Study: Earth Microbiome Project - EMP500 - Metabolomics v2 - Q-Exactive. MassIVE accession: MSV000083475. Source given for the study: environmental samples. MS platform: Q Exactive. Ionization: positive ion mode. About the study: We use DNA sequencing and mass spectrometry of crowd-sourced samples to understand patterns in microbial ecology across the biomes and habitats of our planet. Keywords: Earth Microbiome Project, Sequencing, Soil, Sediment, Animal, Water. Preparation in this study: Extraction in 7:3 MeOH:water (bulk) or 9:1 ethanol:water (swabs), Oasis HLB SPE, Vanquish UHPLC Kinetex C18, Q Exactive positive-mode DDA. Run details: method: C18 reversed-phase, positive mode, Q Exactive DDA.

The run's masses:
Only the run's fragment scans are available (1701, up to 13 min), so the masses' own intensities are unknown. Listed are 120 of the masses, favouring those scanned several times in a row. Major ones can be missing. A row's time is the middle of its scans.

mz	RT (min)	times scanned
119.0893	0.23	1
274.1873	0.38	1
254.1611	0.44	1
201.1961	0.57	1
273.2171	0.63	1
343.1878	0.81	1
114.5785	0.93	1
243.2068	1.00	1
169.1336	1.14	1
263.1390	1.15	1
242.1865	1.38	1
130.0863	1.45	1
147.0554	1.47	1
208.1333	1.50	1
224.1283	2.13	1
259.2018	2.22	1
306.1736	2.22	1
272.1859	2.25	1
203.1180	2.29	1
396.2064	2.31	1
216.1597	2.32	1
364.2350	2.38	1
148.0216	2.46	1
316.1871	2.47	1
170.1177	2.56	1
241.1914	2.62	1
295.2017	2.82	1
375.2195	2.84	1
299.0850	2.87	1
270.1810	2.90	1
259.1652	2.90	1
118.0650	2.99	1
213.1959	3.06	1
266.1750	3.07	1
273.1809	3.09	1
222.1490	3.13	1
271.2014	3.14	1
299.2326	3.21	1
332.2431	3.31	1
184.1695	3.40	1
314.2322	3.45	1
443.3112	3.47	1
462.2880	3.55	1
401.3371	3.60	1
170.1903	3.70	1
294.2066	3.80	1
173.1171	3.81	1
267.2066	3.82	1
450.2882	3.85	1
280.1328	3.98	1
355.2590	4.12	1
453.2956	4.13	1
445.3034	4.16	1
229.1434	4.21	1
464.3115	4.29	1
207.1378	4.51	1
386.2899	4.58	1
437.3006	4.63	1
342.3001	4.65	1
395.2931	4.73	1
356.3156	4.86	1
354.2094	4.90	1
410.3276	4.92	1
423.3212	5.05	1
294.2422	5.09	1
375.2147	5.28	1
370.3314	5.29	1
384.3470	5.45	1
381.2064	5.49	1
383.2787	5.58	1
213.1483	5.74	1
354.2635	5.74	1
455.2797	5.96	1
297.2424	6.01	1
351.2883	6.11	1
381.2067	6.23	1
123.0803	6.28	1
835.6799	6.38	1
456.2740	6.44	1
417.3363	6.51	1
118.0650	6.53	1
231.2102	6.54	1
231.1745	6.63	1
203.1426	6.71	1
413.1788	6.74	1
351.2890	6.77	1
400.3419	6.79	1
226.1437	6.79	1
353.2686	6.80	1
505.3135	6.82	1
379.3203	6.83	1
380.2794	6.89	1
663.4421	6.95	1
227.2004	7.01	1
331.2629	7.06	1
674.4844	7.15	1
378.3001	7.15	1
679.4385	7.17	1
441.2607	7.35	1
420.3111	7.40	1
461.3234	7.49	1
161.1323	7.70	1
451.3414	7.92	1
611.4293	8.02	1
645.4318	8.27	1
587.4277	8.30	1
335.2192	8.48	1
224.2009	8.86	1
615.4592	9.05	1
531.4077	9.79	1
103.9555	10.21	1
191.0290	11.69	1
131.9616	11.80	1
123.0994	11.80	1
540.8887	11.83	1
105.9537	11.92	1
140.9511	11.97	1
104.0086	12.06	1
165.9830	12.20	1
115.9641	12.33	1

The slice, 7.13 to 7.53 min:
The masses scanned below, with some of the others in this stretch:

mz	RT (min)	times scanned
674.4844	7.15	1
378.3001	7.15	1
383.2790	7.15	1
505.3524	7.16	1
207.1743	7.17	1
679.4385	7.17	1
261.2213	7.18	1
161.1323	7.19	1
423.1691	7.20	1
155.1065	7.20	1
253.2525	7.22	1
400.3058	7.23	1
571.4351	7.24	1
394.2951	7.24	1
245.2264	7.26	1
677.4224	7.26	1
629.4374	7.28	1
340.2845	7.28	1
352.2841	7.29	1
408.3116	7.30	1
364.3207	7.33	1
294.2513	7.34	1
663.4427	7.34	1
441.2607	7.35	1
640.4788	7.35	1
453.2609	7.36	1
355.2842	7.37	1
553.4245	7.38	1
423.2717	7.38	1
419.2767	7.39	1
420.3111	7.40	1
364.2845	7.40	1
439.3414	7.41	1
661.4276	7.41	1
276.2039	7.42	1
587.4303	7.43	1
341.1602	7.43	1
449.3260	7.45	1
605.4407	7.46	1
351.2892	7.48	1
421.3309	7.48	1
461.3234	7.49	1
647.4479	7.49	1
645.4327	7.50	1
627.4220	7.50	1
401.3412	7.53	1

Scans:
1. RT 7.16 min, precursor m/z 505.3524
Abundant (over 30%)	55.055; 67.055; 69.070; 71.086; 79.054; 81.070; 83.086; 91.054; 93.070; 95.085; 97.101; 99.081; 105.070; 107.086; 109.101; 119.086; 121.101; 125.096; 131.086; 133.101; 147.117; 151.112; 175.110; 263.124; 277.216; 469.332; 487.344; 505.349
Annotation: The ion is C30H49O6+. (p = 0.93).
Assigned peaks: 55.055 C4H7+ | 67.055 C5H7+ | 69.070 C5H9+ | 71.086 C5H11+ | 79.054 C6H7+ | 81.070 C6H9+ | 83.086 C6H11+ | 91.054 C7H7+ | 93.070 C7H9+ | 95.085 C7H11+ | 97.101 C7H13+ | 99.081 C6H11O+ | 105.070 C8H9+ | 107.086 C8H11+ | 109.101 C8H13+ | 119.086 C9H11+ | 125.096 C8H13O+ | 131.086 C10H11+ | 133.101 C10H13+ | 147.117 C11H15+ | 151.112 C10H15O+ | 277.216 C18H29O2+ | 505.349 C30H49O6+ precursor

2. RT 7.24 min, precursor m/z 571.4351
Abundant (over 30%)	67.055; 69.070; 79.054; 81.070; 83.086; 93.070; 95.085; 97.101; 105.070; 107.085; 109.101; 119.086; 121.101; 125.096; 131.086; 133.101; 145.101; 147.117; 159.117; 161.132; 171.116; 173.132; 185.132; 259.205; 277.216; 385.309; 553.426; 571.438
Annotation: The ion is C36H59O5+. (p = 0.95).
Assigned peaks: 67.055 C5H7+ | 69.070 C5H9+ | 79.054 C6H7+ | 81.070 C6H9+ | 83.086 C6H11+ | 93.070 C7H9+ | 95.085 C7H11+ | 97.101 C7H13+ | 105.070 C8H9+ | 107.085 C8H11+ | 109.101 C8H13+ | 119.086 C9H11+ | 125.096 C8H13O+ | 131.086 C10H11+ | 133.101 C10H13+ | 145.101 C11H13+ | 147.117 C11H15+ | 159.117 C12H15+ | 161.132 C12H17+ | 171.116 C13H15+ | 173.132 C13H17+ | 185.132 C14H17+ | 259.205 C18H27O+ | 277.216 C18H29O2+ | 385.309 C26H41O2+ | 553.426 C36H57O4+ (H2O lost) | 571.438 C36H59O5+ precursor

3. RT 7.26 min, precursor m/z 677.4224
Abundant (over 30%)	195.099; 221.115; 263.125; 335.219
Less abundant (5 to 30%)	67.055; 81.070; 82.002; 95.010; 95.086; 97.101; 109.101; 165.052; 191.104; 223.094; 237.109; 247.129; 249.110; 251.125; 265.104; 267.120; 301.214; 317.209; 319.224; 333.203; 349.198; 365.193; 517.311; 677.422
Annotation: Small ions: 109.101 C8H13+, 97.101 C7H13+, 95.086 C7H11+, 81.070 C6H9+, 67.055 C5H7+. Tentative formulas, best first: C36H62NaO10+ 0.12. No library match.

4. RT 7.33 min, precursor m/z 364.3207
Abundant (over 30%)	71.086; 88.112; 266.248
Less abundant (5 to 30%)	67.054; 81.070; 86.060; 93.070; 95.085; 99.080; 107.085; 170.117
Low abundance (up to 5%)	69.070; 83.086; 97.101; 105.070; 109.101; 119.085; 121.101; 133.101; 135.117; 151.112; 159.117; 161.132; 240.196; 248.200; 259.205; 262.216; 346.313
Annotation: The ion is C23H42NO2+. (p = 0.97).
Assigned peaks: 67.054 C5H7+ | 69.070 C5H9+ | 71.086 C5H11+ | 81.070 C6H9+ | 83.086 C6H11+ | 86.060 C4H8NO+ | 88.112 C5H14N+ | 93.070 C7H9+ | 95.085 C7H11+ | 99.080 C6H11O+ | 105.070 C8H9+ | 107.085 C8H11+ | 119.085 C9H11+ | 135.117 C10H15+ | 170.117 C9H16NO2+ | 240.196 C14H26NO2+ | 262.216 C17H28NO+ | 266.248 C17H32NO+ (C6H10O lost)

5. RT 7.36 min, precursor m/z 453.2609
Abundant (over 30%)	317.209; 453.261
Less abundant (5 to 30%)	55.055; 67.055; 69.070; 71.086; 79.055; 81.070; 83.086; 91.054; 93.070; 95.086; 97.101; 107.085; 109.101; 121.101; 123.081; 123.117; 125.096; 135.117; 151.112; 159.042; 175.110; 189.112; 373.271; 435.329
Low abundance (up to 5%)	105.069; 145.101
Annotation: Ion formula probably C26H38NaO5+. This ion alone may not settle the call. (p = 0.82).
Assigned peaks: 55.055 C4H7+ | 67.055 C5H7+ | 69.070 C5H9+ | 71.086 C5H11+ | 79.055 C6H7+ | 81.070 C6H9+ | 83.086 C6H11+ | 91.054 C7H7+ | 93.070 C7H9+ | 95.086 C7H11+ | 97.101 C7H13+ | 105.069 C8H9+ | 107.085 C8H11+ | 109.101 C8H13+ | 123.081 C8H11O+ | 123.117 C9H15+ | 125.096 C8H13O+ | 135.117 C10H15+ | 145.101 C11H13+ | 151.112 C10H15O+ | 159.042 C8H8NaO2+ | 175.110 C10H16NaO+ | 189.112 C9H17O4+ | 317.209 C18H30NaO3+ | 453.261 C26H38NaO5+ precursor

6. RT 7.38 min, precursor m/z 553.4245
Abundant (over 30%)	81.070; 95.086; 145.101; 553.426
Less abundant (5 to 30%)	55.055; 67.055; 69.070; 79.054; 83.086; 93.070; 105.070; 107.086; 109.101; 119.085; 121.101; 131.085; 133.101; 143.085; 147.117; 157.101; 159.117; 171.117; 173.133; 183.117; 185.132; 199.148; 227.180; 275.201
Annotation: Ion formula probably C36H57O4+. (p = 0.52).
Assigned peaks: 55.055 C4H7+ | 67.055 C5H7+ | 69.070 C5H9+ | 79.054 C6H7+ | 81.070 C6H9+ | 83.086 C6H11+ | 93.070 C7H9+ | 95.086 C7H11+ | 105.070 C8H9+ | 107.086 C8H11+ | 109.101 C8H13+ | 119.085 C9H11+ | 131.085 C10H11+ | 133.101 C10H13+ | 143.085 C11H11+ | 145.101 C11H13+ | 147.117 C11H15+ | 157.101 C12H13+ | 159.117 C12H15+ | 171.117 C13H15+ | 173.133 C13H17+ | 183.117 C14H15+ | 185.132 C14H17+ | 199.148 C15H19+ | 227.180 C17H23+ | 275.201 C18H27O2+ | 553.426 C36H57O4+ precursor

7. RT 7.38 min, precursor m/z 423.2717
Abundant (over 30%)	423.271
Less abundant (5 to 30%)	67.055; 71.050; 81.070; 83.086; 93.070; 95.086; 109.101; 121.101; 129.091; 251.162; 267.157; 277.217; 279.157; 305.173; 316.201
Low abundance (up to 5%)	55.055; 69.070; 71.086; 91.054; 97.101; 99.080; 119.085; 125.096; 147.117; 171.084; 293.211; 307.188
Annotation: Ion formula probably C22H40NaO6+. This ion alone may not settle the call. (p = 0.87).
Assigned peaks: 55.055 C4H7+ | 67.055 C5H7+ | 69.070 C5H9+ | 71.050 C4H7O+ | 71.086 C5H11+ | 81.070 C6H9+ | 83.086 C6H11+ | 91.054 C7H7+ | 93.070 C7H9+ | 95.086 C7H11+ | 97.101 C7H13+ | 99.080 C6H11O+ | 109.101 C8H13+ | 119.085 C9H11+ | 125.096 C8H13O+ | 129.091 C7H13O2+ | 147.117 C11H15+ | 251.162 C13H24NaO3+ | 267.157 C13H24NaO4+ | 277.217 C18H29O2+ | 279.157 C14H24NaO4+ | 293.211 C18H29O3+ | 305.173 C16H26NaO4+ | 307.188 C16H28NaO4+ | 423.271 C22H40NaO6+ precursor

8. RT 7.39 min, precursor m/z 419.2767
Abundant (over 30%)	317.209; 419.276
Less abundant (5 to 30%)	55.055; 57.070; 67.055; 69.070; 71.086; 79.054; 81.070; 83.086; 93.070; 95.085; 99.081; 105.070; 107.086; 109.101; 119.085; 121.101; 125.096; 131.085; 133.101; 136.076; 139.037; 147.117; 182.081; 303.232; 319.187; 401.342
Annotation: Ion C23H40NaO5+, likely [M+Na]+ of C23H40O5; structure open. A better scan would help confirm this. (p = 0.79).
Assigned peaks: 55.055 C4H7+ | 57.070 C4H9+ | 67.055 C5H7+ | 69.070 C5H9+ | 71.086 C5H11+ | 79.054 C6H7+ | 81.070 C6H9+ | 83.086 C6H11+ | 93.070 C7H9+ | 95.085 C7H11+ | 99.081 C6H11O+ | 105.070 C8H9+ | 107.086 C8H11+ | 109.101 C8H13+ | 119.085 C9H11+ | 125.096 C8H13O+ | 131.085 C10H11+ | 133.101 C10H13+ | 139.037 C5H8NaO3+ | 147.117 C11H15+ | 303.232 C20H31O2+ | 317.209 C18H30NaO3+ | 319.187 C17H28NaO4+ | 419.276 C23H40NaO5+ precursor

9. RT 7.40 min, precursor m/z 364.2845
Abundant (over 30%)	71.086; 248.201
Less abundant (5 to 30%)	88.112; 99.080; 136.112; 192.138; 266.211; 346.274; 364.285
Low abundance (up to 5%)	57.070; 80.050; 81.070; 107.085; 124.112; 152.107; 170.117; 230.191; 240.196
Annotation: The ion is C22H38NO3+. (p = 0.97).
Assigned peaks: 71.086 C5H11+ | 88.112 C5H14N+ | 99.080 C6H11O+ | 136.112 C9H14N+ | 170.117 C9H16NO2+ | 192.138 C12H18NO+ | 248.201 C16H26NO+ | 266.211 C16H28NO2+ (C6H10O lost) | 346.274 C22H36NO2+ (H2O lost) | 364.285 C22H38NO3+ precursor

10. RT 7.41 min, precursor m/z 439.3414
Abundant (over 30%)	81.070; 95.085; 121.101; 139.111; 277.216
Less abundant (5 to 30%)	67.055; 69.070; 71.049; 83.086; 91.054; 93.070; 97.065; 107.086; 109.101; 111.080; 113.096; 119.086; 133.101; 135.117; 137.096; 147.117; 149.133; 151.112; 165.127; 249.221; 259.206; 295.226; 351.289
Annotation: Ion formula probably C26H47O5+. (p = 0.52).
Assigned peaks: 67.055 C5H7+ | 69.070 C5H9+ | 71.049 C4H7O+ | 81.070 C6H9+ | 83.086 C6H11+ | 91.054 C7H7+ | 93.070 C7H9+ | 95.085 C7H11+ | 97.065 C6H9O+ | 107.086 C8H11+ | 109.101 C8H13+ | 111.080 C7H11O+ | 113.096 C7H13O+ | 119.086 C9H11+ | 133.101 C10H13+ | 135.117 C10H15+ | 137.096 C9H13O+ | 139.111 C9H15O+ | 147.117 C11H15+ | 149.133 C11H17+ | 151.112 C10H15O+ | 165.127 C11H17O+ | 249.221 C17H29O+ | 277.216 C18H29O2+ | 295.226 C18H31O3+ | 351.289 C22H39O3+ (C4H8O2 lost)

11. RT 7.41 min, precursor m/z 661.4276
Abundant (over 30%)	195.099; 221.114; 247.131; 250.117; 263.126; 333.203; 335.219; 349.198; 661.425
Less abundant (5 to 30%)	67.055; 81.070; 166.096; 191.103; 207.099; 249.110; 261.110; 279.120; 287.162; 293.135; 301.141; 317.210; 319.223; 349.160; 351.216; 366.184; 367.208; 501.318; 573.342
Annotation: Ion formula probably C36H62NaO9+. This ion alone may not settle the call. (p = 0.83).
Assigned peaks: 67.055 C5H7+ | 81.070 C6H9+ | 191.103 C10H16NaO2+ | 195.099 C9H16NaO3+ | 207.099 C10H16NaO3+ | 221.114 C11H18NaO3+ | 247.131 C13H20NaO3+ | 249.110 C12H18NaO4+ | 261.110 C13H18NaO4+ | 263.126 C13H20NaO4+ | 279.120 C13H20NaO5+ | 287.162 C16H24NaO3+ | 293.135 C14H22NaO5+ | 301.141 C16H22NaO4+ | 317.210 C20H29O3+ | 319.223 C18H32NaO3+ | 333.203 C18H30NaO4+ | 335.219 C18H32NaO4+ | 349.198 C18H30NaO5+ | 351.216 C20H31O5+ | 367.208 C18H32NaO6+ | 501.318 C28H46NaO6+ | 661.425 C36H62NaO9+ precursor

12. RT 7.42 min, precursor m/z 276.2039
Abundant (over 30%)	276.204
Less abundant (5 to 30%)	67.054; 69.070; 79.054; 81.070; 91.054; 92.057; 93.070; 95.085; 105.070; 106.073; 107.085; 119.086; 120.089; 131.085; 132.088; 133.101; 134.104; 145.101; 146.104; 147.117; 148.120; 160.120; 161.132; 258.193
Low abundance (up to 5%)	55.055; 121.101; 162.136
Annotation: The ion is C18H27O2+. What was isolated is the M+1 isotope of that ion. (p = 0.98)

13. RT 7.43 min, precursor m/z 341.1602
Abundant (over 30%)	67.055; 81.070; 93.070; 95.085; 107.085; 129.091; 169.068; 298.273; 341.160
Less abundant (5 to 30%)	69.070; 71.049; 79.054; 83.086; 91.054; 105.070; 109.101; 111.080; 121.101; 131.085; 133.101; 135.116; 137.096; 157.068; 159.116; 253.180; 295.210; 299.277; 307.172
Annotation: Neutral losses: H2S to 307.172. Small ions: 159.116 C12H15+, 137.096 C9H13O+, 135.116 C10H15+, 133.101 C10H13+, 131.085 C10H11+, 129.091 C7H13O2+, 111.080 C7H11O+, 109.101 C8H13+, 107.085 C8H11+, 105.070 C8H9+, 95.085 C7H11+, 93.070 C7H9+, 91.054 C7H7+, 83.086 C6H11+, 81.070 C6H9+, 79.054 C6H7+, 71.049 C4H7O+, 69.070 C5H9+, 67.055 C5H7+. Commonly read as 91.054 (benzyl or tropylium), though other structures fit. No formula scored well. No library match.

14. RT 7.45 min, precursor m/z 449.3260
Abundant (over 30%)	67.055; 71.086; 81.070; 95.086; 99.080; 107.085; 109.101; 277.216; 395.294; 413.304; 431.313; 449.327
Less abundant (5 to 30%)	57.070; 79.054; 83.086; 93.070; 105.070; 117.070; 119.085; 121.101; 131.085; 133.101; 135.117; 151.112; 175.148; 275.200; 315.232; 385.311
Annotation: The ion is C27H45O5+. (p = 0.99).
Assigned peaks: 57.070 C4H9+ | 67.055 C5H7+ | 71.086 C5H11+ | 79.054 C6H7+ | 81.070 C6H9+ | 83.086 C6H11+ | 93.070 C7H9+ | 95.086 C7H11+ | 99.080 C6H11O+ | 105.070 C8H9+ | 107.085 C8H11+ | 109.101 C8H13+ | 117.070 C9H9+ | 119.085 C9H11+ | 131.085 C10H11+ | 133.101 C10H13+ | 135.117 C10H15+ | 151.112 C10H15O+ | 175.148 C13H19+ | 275.200 C18H27O2+ | 277.216 C18H29O2+ | 315.232 C21H31O2+ | 385.311 C26H41O2+ (CH2O2 + H2O lost) | 395.294 C27H39O2+ (3 H2O lost) | 413.304 C27H41O3+ (2 H2O lost) | 449.327 C27H45O5+ precursor

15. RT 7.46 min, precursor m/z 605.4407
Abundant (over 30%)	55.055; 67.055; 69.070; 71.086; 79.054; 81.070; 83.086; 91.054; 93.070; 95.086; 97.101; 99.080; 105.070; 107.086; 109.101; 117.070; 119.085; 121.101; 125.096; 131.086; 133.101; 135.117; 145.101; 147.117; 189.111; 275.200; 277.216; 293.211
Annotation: The ion is C36H61O7+. (p = 0.93).
Assigned peaks: 55.055 C4H7+ | 67.055 C5H7+ | 69.070 C5H9+ | 71.086 C5H11+ | 79.054 C6H7+ | 81.070 C6H9+ | 83.086 C6H11+ | 91.054 C7H7+ | 93.070 C7H9+ | 95.086 C7H11+ | 97.101 C7H13+ | 99.080 C6H11O+ | 105.070 C8H9+ | 107.086 C8H11+ | 109.101 C8H13+ | 117.070 C9H9+ | 119.085 C9H11+ | 125.096 C8H13O+ | 131.086 C10H11+ | 133.101 C10H13+ | 135.117 C10H15+ | 145.101 C11H13+ | 147.117 C11H15+ | 189.111 C9H17O4+ | 275.200 C18H27O2+ | 277.216 C18H29O2+ | 293.211 C18H29O3+

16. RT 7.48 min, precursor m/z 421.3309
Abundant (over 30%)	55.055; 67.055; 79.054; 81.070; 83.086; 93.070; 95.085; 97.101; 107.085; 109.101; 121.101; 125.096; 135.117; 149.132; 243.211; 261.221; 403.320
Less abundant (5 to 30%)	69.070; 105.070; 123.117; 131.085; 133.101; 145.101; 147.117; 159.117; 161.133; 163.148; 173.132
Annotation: The ion is C26H45O4+. (p = 0.91).
Assigned peaks: 55.055 C4H7+ | 67.055 C5H7+ | 69.070 C5H9+ | 79.054 C6H7+ | 81.070 C6H9+ | 83.086 C6H11+ | 93.070 C7H9+ | 95.085 C7H11+ | 97.101 C7H13+ | 105.070 C8H9+ | 107.085 C8H11+ | 109.101 C8H13+ | 123.117 C9H15+ | 125.096 C8H13O+ | 131.085 C10H11+ | 133.101 C10H13+ | 135.117 C10H15+ | 145.101 C11H13+ | 147.117 C11H15+ | 149.132 C11H17+ | 159.117 C12H15+ | 161.133 C12H17+ | 163.148 C12H19+ | 173.132 C13H17+ | 243.211 C18H27+ | 261.221 C18H29O+ | 403.320 C26H43O3+ (H2O lost)

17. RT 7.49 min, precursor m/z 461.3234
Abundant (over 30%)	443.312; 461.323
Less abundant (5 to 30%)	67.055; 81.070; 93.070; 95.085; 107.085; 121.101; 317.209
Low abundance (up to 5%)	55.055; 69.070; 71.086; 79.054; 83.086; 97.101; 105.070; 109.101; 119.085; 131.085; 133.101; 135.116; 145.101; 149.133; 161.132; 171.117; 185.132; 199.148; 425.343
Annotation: Neutral losses: H2O to 443.312. Tentative formulas, best first: C26H46NaO5+ 0.67. Top candidate: [M+Na]+ of C26H46O5. Under C26H46NaO5+: fragment formulas: 443.312 C26H44NaO4+, 317.209 C18H30NaO3+, 135.116 C10H15+, 133.101 C10H13+, 131.085 C10H11+, 119.085 C9H11+, 109.101 C8H13+, 107.085 C8H11+, 105.070 C8H9+, 97.101 C7H13+, 95.085 C7H11+, 93.070 C7H9+, 81.070 C6H9+, 79.054 C6H7+, 69.070 C5H9+, 67.055 C5H7+. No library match.

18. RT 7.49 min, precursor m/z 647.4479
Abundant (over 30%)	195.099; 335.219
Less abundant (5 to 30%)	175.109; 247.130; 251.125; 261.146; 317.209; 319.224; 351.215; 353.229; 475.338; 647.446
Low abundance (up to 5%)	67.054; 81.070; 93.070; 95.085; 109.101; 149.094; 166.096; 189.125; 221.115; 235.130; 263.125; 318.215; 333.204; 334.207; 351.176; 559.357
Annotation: Ion formula probably C36H64NaO8+. A better scan would help confirm this. (p = 0.69).
Assigned peaks: 175.109 C10H16NaO+ | 195.099 C9H16NaO3+ | 247.130 C13H20NaO3+ | 251.125 C12H20NaO4+ | 261.146 C14H22NaO3+ | 317.209 C18H30NaO3+ | 319.224 C18H32NaO3+ | 335.219 C18H32NaO4+ | 351.215 C18H32NaO5+ | 353.229 C18H34NaO5+ | 475.338 C27H48NaO5+ | 647.446 C36H64NaO8+ precursor

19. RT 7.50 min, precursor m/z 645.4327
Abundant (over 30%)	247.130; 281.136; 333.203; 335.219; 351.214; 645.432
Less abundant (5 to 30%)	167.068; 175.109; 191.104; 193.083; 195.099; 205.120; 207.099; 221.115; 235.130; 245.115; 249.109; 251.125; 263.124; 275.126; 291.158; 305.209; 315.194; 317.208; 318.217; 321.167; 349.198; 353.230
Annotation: Ion C36H62NaO8+, likely [M+Na]+ of C36H62O8; structure open. (p = 0.89).
Assigned peaks: 167.068 C7H12NaO3+ | 175.109 C10H16NaO+ | 191.104 C10H16NaO2+ | 193.083 C9H14NaO3+ | 195.099 C9H16NaO3+ | 205.120 C11H18NaO2+ | 207.099 C10H16NaO3+ | 221.115 C11H18NaO3+ | 235.130 C12H20NaO3+ | 245.115 C13H18NaO3+ | 247.130 C13H20NaO3+ | 249.109 C12H18NaO4+ | 251.125 C12H20NaO4+ | 263.124 C13H20NaO4+ | 275.126 C14H20NaO4+ | 281.136 C13H22NaO5+ | 305.209 C17H30NaO3+ | 317.208 C18H30NaO3+ | 321.167 C16H26NaO5+ | 333.203 C18H30NaO4+ | 335.219 C18H32NaO4+ | 349.198 C18H30NaO5+ | 351.214 C18H32NaO5+ | 353.230 C18H34NaO5+ | 645.432 C36H62NaO8+ precursor

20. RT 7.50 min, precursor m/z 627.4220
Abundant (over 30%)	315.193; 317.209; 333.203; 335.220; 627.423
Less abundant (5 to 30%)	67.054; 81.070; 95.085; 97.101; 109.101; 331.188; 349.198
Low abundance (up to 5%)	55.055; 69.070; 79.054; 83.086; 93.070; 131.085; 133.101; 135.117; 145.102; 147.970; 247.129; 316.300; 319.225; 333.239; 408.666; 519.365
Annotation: Ion formula probably C36H60NaO7+. (p = 0.59).
Assigned peaks: 67.054 C5H7+ | 81.070 C6H9+ | 93.070 C7H9+ | 95.085 C7H11+ | 97.101 C7H13+ | 109.101 C8H13+ | 133.101 C10H13+ | 145.102 C11H13+ | 315.193 C18H28NaO3+ | 317.209 C18H30NaO3+ | 331.188 C18H28NaO4+ | 333.203 C18H30NaO4+ | 333.239 C19H34NaO3+ | 335.220 C18H32NaO4+ | 349.198 C18H30NaO5+ | 627.423 C36H60NaO7+ precursor

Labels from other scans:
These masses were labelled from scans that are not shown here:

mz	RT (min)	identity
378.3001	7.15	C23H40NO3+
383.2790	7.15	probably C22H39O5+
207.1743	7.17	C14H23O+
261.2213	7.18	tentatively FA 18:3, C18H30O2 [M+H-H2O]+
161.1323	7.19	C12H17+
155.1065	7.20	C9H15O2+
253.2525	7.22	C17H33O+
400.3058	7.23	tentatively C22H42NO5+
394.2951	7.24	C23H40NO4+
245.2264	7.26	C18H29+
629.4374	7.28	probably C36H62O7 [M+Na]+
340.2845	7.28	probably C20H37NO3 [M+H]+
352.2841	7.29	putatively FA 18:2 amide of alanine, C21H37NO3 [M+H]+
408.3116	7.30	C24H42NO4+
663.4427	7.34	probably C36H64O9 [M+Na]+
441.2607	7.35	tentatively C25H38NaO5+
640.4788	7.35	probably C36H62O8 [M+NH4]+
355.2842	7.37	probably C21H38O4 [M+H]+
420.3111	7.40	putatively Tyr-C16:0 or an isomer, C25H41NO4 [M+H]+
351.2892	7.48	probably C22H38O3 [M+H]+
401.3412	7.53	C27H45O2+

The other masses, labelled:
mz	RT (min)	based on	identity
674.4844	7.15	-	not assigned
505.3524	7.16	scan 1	C30H49O6+
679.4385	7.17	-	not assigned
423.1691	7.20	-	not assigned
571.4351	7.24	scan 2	C36H59O5+
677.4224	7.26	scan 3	not assigned
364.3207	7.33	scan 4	C23H42NO2+
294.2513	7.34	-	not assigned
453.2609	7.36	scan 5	tentatively C26H38NaO5+
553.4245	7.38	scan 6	tentatively C36H57O4+
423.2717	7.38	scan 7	tentatively C22H40NaO6+
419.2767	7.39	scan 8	probably C23H40O5 [M+Na]+
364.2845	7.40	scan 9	C22H38NO3+
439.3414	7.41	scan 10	tentatively C26H47O5+
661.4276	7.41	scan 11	tentatively C36H62NaO9+
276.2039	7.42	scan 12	perhaps an isotope peak of C18H27O2+
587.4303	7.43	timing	probably [M+H-2H2O]+ of the molecule that gives 640.4788 (C36H62O8)
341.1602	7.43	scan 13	not assigned
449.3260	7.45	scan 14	C27H45O5+
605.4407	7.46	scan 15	C36H61O7+
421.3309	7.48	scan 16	C26H45O4+
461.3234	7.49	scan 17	not assigned
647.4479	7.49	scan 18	tentatively C36H64NaO8+
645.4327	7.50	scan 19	probably C36H62O8 [M+Na]+
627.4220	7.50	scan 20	tentatively C36H60NaO7+

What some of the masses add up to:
- At 7.35 min, 2 masses probably come from one molecule, C36H62O8: 640.4788 [M+NH4]+ and 587.4303 [M+H-2H2O]+.